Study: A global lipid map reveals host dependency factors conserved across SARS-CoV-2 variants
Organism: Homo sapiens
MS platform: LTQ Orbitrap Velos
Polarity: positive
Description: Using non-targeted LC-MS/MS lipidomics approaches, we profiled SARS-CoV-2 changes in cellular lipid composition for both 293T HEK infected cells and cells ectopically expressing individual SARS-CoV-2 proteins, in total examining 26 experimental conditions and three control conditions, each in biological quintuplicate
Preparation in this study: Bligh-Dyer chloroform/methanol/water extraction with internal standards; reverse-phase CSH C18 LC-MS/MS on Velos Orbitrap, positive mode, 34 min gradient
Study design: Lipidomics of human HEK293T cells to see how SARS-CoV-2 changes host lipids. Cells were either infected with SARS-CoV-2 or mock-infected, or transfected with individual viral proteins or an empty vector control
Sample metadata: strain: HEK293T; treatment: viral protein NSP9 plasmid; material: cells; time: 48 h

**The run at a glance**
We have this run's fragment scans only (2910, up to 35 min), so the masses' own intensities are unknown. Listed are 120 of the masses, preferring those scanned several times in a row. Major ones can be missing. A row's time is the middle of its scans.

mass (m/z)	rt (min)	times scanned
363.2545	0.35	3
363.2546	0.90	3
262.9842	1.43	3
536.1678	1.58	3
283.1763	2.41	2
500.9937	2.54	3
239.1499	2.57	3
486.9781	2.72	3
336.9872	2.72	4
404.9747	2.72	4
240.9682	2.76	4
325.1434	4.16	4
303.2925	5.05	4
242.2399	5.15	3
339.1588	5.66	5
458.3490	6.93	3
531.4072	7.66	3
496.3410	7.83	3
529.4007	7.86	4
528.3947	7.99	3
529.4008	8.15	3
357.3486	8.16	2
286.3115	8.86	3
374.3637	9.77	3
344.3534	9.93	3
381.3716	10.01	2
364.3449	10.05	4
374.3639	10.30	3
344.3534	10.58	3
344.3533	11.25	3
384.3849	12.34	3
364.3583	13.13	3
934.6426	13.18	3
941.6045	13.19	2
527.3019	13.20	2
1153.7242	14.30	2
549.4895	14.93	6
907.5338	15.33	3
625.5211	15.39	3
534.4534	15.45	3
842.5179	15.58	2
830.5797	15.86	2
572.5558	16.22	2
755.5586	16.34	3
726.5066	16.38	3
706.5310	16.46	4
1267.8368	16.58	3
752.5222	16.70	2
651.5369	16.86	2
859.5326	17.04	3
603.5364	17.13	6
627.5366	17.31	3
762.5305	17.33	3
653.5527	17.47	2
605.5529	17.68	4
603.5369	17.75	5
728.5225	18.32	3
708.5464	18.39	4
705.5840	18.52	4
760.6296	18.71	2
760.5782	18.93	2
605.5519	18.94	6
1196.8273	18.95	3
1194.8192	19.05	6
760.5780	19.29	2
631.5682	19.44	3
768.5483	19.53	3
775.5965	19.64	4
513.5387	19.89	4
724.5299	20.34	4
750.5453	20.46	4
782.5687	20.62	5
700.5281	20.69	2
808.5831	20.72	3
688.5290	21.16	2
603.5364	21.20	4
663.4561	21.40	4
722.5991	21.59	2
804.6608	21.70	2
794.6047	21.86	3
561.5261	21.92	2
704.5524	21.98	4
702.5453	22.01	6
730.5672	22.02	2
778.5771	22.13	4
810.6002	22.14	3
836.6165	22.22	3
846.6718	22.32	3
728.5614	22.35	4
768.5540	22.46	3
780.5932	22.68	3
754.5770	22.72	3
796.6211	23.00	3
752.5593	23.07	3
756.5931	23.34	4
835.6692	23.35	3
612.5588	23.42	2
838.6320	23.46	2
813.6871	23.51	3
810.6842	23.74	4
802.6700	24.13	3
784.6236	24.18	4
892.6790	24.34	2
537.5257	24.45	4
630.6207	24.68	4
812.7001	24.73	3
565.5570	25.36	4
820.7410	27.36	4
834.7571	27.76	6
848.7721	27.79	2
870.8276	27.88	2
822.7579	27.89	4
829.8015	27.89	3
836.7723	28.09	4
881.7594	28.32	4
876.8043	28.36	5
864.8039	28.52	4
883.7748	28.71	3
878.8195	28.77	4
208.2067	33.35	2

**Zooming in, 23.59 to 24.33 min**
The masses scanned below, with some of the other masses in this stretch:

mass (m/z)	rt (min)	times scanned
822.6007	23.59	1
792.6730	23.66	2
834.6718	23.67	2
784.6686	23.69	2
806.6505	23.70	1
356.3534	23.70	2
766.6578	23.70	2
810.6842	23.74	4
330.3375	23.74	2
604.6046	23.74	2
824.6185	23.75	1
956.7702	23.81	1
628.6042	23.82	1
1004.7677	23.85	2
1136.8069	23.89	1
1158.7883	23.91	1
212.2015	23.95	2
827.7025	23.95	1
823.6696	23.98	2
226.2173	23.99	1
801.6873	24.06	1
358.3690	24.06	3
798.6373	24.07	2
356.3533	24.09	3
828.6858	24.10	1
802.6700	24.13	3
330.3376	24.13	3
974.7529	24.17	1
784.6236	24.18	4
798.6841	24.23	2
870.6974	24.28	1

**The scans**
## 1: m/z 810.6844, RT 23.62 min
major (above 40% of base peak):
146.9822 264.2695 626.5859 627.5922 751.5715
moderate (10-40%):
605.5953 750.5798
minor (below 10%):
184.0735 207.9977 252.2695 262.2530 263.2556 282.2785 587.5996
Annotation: Fragments: 264.2695 C18H34N+, 262.2530 C18H32N+. HexCer 18:1;O2/24:1, C48H91NO8, [M+H]+; hexosylceramide by its class-specific fragments.

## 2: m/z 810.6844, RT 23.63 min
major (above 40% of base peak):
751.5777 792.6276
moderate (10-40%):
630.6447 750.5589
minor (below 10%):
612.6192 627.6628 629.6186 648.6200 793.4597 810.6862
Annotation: Tentative composition C48H92NO8+. A better scan would help confirm this. Some main peaks are unassigned, so the spectrum may be mixed.

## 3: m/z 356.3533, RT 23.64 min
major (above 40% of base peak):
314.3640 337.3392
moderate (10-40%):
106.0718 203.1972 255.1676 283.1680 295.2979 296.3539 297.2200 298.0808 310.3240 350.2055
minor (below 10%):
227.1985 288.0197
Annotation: Tentative composition C22H46NO2+.

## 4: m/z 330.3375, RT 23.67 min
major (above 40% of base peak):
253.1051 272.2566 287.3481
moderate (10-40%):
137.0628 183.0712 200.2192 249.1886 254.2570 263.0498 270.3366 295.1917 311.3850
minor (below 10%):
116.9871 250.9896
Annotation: Tentative composition C20H44NO2+. A better scan would help confirm this. Some main peaks are unassigned, so the spectrum may be mixed.

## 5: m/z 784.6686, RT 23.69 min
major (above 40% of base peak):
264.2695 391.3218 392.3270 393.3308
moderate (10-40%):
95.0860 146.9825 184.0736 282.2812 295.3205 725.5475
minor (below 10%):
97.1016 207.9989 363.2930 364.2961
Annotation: Lipid: HexCer 18:1;O2/22:0 (C46H89NO8, [M+H]+).

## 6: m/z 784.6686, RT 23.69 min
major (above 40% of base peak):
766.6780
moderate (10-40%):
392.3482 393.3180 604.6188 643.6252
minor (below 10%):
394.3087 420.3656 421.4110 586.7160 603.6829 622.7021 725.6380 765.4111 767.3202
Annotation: Tentative composition C46H90NO8+. A better scan would help confirm this. Some main peaks are unassigned, so the spectrum may be mixed.

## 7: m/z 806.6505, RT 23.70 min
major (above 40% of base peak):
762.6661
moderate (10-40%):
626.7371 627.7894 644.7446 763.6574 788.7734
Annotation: Appears at about the same time as scan 5, and the two masses fit one molecule, C46H89NO8, as [M+H]+ there and [M+Na]+ here. The ion is then C46H89NNaO8+.

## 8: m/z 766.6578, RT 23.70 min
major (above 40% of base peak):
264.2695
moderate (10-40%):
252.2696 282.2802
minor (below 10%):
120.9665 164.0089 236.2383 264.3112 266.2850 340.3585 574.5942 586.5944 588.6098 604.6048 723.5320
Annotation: Likely formula C46H89NO8 ([M+H-H2O]+, ion C46H88NO7+). Confidence 0.99. Likely class: Sphingolipids.

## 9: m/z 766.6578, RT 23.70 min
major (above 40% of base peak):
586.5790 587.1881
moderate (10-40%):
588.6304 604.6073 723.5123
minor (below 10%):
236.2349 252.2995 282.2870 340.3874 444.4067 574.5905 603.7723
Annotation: The ion is C46H88NO7+. A better scan would help confirm this.

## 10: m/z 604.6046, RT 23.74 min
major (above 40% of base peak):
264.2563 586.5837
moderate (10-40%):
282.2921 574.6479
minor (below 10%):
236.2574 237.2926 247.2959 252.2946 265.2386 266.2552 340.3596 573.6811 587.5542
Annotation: The ion is C40H78NO2+. A better scan would help confirm this. Some main peaks are unassigned, so the spectrum may be mixed.

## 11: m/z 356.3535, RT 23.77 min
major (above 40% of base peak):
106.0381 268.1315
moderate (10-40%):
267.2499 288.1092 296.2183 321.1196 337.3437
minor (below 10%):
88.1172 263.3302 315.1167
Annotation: Tentative composition C22H46NO2+. Some main peaks are unassigned, so the spectrum may be mixed.

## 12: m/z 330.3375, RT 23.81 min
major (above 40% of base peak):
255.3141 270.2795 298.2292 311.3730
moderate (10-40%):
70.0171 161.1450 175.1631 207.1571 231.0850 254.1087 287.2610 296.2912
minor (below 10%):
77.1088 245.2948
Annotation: Tentative composition C20H44NO2+. Some main peaks are unassigned, so the spectrum may be mixed.

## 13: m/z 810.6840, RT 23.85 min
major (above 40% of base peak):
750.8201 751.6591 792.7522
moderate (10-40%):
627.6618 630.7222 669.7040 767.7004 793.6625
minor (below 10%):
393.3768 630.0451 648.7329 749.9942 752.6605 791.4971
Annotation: Tentative composition C48H92NO8+. A better scan would help confirm this. Some main peaks are unassigned, so the spectrum may be mixed.

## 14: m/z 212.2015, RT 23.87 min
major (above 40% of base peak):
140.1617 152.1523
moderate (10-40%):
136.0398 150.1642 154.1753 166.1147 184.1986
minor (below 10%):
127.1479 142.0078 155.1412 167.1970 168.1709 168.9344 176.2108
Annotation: Tentative composition C13H26NO+. A better scan would help confirm this. Some main peaks are unassigned, so the spectrum may be mixed.

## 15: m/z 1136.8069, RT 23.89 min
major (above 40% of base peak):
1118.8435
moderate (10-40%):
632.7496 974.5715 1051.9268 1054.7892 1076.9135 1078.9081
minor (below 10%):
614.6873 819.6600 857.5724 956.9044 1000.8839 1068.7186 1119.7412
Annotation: Tentative composition C60H114NO18+. A better scan would help confirm this. Some main peaks are unassigned, so the spectrum may be mixed.

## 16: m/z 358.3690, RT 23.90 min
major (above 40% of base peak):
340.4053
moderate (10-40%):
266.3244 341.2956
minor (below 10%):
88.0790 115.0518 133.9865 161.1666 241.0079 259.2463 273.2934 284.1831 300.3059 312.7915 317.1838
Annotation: Tentative composition C22H48NO2+. Some main peaks are unassigned, so the spectrum may be mixed.

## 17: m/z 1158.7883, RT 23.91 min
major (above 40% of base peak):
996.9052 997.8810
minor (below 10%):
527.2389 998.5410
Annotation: Tentative composition C60H113NNaO18+. This ion alone may not settle the call.

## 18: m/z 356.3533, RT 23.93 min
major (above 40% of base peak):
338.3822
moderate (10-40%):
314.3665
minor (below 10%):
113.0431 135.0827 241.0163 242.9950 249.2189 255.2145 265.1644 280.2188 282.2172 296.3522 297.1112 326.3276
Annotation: The ion is C22H46NO2+. A better scan would help confirm this. Some main peaks are unassigned, so the spectrum may be mixed.

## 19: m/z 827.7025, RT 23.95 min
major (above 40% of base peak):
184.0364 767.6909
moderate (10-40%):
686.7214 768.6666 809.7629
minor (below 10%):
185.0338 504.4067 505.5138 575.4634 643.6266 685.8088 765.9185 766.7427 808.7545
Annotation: Tentative composition C48H96N2O6P+. A better scan would help confirm this.

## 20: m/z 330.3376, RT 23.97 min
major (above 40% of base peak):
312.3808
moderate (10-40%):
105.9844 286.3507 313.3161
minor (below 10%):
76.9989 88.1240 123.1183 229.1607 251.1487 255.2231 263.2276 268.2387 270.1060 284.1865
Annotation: Tentative composition C20H44NO2+. Some main peaks are unassigned, so the spectrum may be mixed.

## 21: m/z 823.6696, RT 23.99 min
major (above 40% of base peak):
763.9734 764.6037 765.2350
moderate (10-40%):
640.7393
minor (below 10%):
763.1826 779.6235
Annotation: The ion is C46H93N2NaO6P+. A better scan would help confirm this. Some main peaks are unassigned, so the spectrum may be mixed.

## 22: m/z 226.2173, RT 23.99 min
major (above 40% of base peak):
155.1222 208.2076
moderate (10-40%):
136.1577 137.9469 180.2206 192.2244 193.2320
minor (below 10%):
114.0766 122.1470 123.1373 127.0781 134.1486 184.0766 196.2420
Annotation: Tentative composition C14H28NO+. This ion alone may not settle the call. Some main peaks are unassigned, so the spectrum may be mixed.

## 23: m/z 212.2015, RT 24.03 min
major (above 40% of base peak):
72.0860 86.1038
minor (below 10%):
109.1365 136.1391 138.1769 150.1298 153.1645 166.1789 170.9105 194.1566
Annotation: Tentative composition C13H26NO+. A better scan would help confirm this. Some main peaks are unassigned, so the spectrum may be mixed.

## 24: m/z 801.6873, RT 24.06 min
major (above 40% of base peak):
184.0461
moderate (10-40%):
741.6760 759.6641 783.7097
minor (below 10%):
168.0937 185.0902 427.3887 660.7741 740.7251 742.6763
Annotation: Tentative composition C46H94N2O6P+. A better scan would help confirm this.

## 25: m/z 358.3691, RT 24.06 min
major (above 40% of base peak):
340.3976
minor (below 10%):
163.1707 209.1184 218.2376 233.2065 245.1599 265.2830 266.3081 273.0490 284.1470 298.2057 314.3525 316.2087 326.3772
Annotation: Tentative composition C22H48NO2+. Some main peaks are unassigned, so the spectrum may be mixed.

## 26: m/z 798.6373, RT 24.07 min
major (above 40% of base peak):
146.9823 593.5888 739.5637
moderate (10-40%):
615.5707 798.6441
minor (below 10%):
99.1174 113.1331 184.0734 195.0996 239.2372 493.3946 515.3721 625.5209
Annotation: Probably PC O-36:0, C44H90NO7P, as [M+Na]+. Confidence 0.76.

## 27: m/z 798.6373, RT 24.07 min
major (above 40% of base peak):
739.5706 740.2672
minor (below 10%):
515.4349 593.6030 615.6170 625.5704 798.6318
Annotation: Tentative composition C44H90NNaO7P+. A better scan would help confirm this. Some main peaks are unassigned, so the spectrum may be mixed.

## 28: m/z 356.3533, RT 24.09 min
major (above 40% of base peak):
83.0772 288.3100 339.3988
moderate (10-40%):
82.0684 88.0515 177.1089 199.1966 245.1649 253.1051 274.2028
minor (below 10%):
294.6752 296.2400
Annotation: Tentative composition C22H46NO2+. Some main peaks are unassigned, so the spectrum may be mixed.

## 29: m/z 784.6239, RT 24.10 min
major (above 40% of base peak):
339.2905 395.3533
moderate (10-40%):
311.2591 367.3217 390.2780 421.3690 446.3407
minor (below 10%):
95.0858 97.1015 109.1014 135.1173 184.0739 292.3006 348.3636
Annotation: Fragment formulas: 395.3533 C25H47O3+, 339.2905 C21H39O3+. [M+H]+ of PE O-40:3, C45H86NO7P. Confidence 0.99.

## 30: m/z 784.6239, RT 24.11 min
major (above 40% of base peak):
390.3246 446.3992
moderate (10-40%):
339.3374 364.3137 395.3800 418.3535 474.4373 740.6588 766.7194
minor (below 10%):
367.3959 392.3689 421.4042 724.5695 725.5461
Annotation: Tentative composition C45H87NO7P+.

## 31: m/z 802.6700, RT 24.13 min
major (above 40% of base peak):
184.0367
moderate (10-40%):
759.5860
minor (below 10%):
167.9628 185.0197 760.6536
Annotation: Likely formula C46H92NO7P ([M+H]+, ion C46H93NO7P+). Confidence 0.83. Likely class: Glycerophospholipids. A better scan would help confirm this.

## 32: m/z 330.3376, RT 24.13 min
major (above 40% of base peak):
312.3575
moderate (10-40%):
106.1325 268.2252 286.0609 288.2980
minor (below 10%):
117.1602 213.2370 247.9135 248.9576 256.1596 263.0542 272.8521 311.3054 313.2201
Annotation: Tentative composition C20H44NO2+. Some main peaks are unassigned, so the spectrum may be mixed.

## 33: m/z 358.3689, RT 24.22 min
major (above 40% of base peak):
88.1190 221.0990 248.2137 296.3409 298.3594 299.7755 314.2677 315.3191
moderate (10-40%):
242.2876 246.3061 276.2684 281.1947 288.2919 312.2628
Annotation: Tentative composition C22H48NO2+.

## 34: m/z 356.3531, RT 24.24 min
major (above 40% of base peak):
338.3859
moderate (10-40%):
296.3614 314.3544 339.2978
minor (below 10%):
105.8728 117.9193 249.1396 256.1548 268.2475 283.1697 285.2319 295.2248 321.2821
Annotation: The ion is C22H46NO2+. A better scan would help confirm this. Some main peaks are unassigned, so the spectrum may be mixed.

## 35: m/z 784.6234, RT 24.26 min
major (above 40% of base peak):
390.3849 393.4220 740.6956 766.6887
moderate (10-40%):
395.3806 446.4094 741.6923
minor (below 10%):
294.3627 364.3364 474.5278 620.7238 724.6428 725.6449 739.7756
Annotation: Tentative composition C45H87NO7P+. A better scan would help confirm this. Some main peaks are unassigned, so the spectrum may be mixed.

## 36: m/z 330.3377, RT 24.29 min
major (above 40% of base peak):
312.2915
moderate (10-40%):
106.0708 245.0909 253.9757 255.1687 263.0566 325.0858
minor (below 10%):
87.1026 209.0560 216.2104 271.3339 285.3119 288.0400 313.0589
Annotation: Tentative composition C20H44NO2+. Some main peaks are unassigned, so the spectrum may be mixed.

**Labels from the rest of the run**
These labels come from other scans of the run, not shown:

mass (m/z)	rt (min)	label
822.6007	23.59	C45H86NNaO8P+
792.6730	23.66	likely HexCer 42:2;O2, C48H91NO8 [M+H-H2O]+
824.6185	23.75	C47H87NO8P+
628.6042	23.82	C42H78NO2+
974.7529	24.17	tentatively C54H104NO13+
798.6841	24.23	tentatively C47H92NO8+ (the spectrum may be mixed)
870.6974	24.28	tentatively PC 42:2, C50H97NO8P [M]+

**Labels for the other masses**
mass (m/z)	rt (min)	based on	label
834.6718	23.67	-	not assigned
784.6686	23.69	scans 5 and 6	HexCer 18:1;O2/22:0, C46H89NO8 [M+H]+
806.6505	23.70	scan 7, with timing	probably [M+Na]+ of the molecule that gives 784.6686 (HexCer 18:1;O2/22:0)
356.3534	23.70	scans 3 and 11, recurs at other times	tentatively C22H46NO2+ (perhaps background, or a peak's tail)
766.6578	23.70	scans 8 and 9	probably C46H89NO8 [M+H-H2O]+
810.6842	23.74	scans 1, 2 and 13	HexCer 18:1;O2/24:1, C48H91NO8 [M+H]+
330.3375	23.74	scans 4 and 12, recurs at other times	tentatively C20H44NO2+ (the spectrum may be mixed) (perhaps background, or a peak's tail)
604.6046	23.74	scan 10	probably C40H78NO2+ (the spectrum may be mixed)
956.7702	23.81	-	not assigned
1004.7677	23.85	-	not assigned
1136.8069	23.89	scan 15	tentatively C60H114NO18+ (the spectrum may be mixed)
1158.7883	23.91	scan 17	tentatively C60H113NNaO18+
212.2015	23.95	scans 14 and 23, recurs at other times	tentatively C13H26NO+ (the spectrum may be mixed) (perhaps background, or a peak's tail)
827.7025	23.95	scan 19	tentatively C48H96N2O6P+
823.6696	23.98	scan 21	probably C46H93N2NaO6P+ (the spectrum may be mixed)
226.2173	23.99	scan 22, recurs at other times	tentatively C14H28NO+ (the spectrum may be mixed) (perhaps background, or a peak's tail)
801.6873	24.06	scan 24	tentatively C46H94N2O6P+
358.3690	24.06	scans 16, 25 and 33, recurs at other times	tentatively C22H48NO2+ (the spectrum may be mixed) (perhaps background, or a peak's tail)
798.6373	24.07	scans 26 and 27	likely PC O-36:0, C44H90NO7P [M+Na]+
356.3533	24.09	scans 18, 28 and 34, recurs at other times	probably C22H46NO2+ (the spectrum may be mixed) (perhaps background, or a peak's tail)
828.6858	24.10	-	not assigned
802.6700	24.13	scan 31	probably C46H92NO7P [M+H]+
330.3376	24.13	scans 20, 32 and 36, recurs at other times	tentatively C20H44NO2+ (the spectrum may be mixed) (perhaps background, or a peak's tail)
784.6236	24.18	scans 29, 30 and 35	PE O-40:3, C45H86NO7P [M+H]+

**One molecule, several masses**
- At 23.69 min, 2 masses probably come from one molecule, HexCer 18:1;O2/22:0 (C46H89NO8): 784.6686 [M+H]+ and 806.6505 [M+Na]+.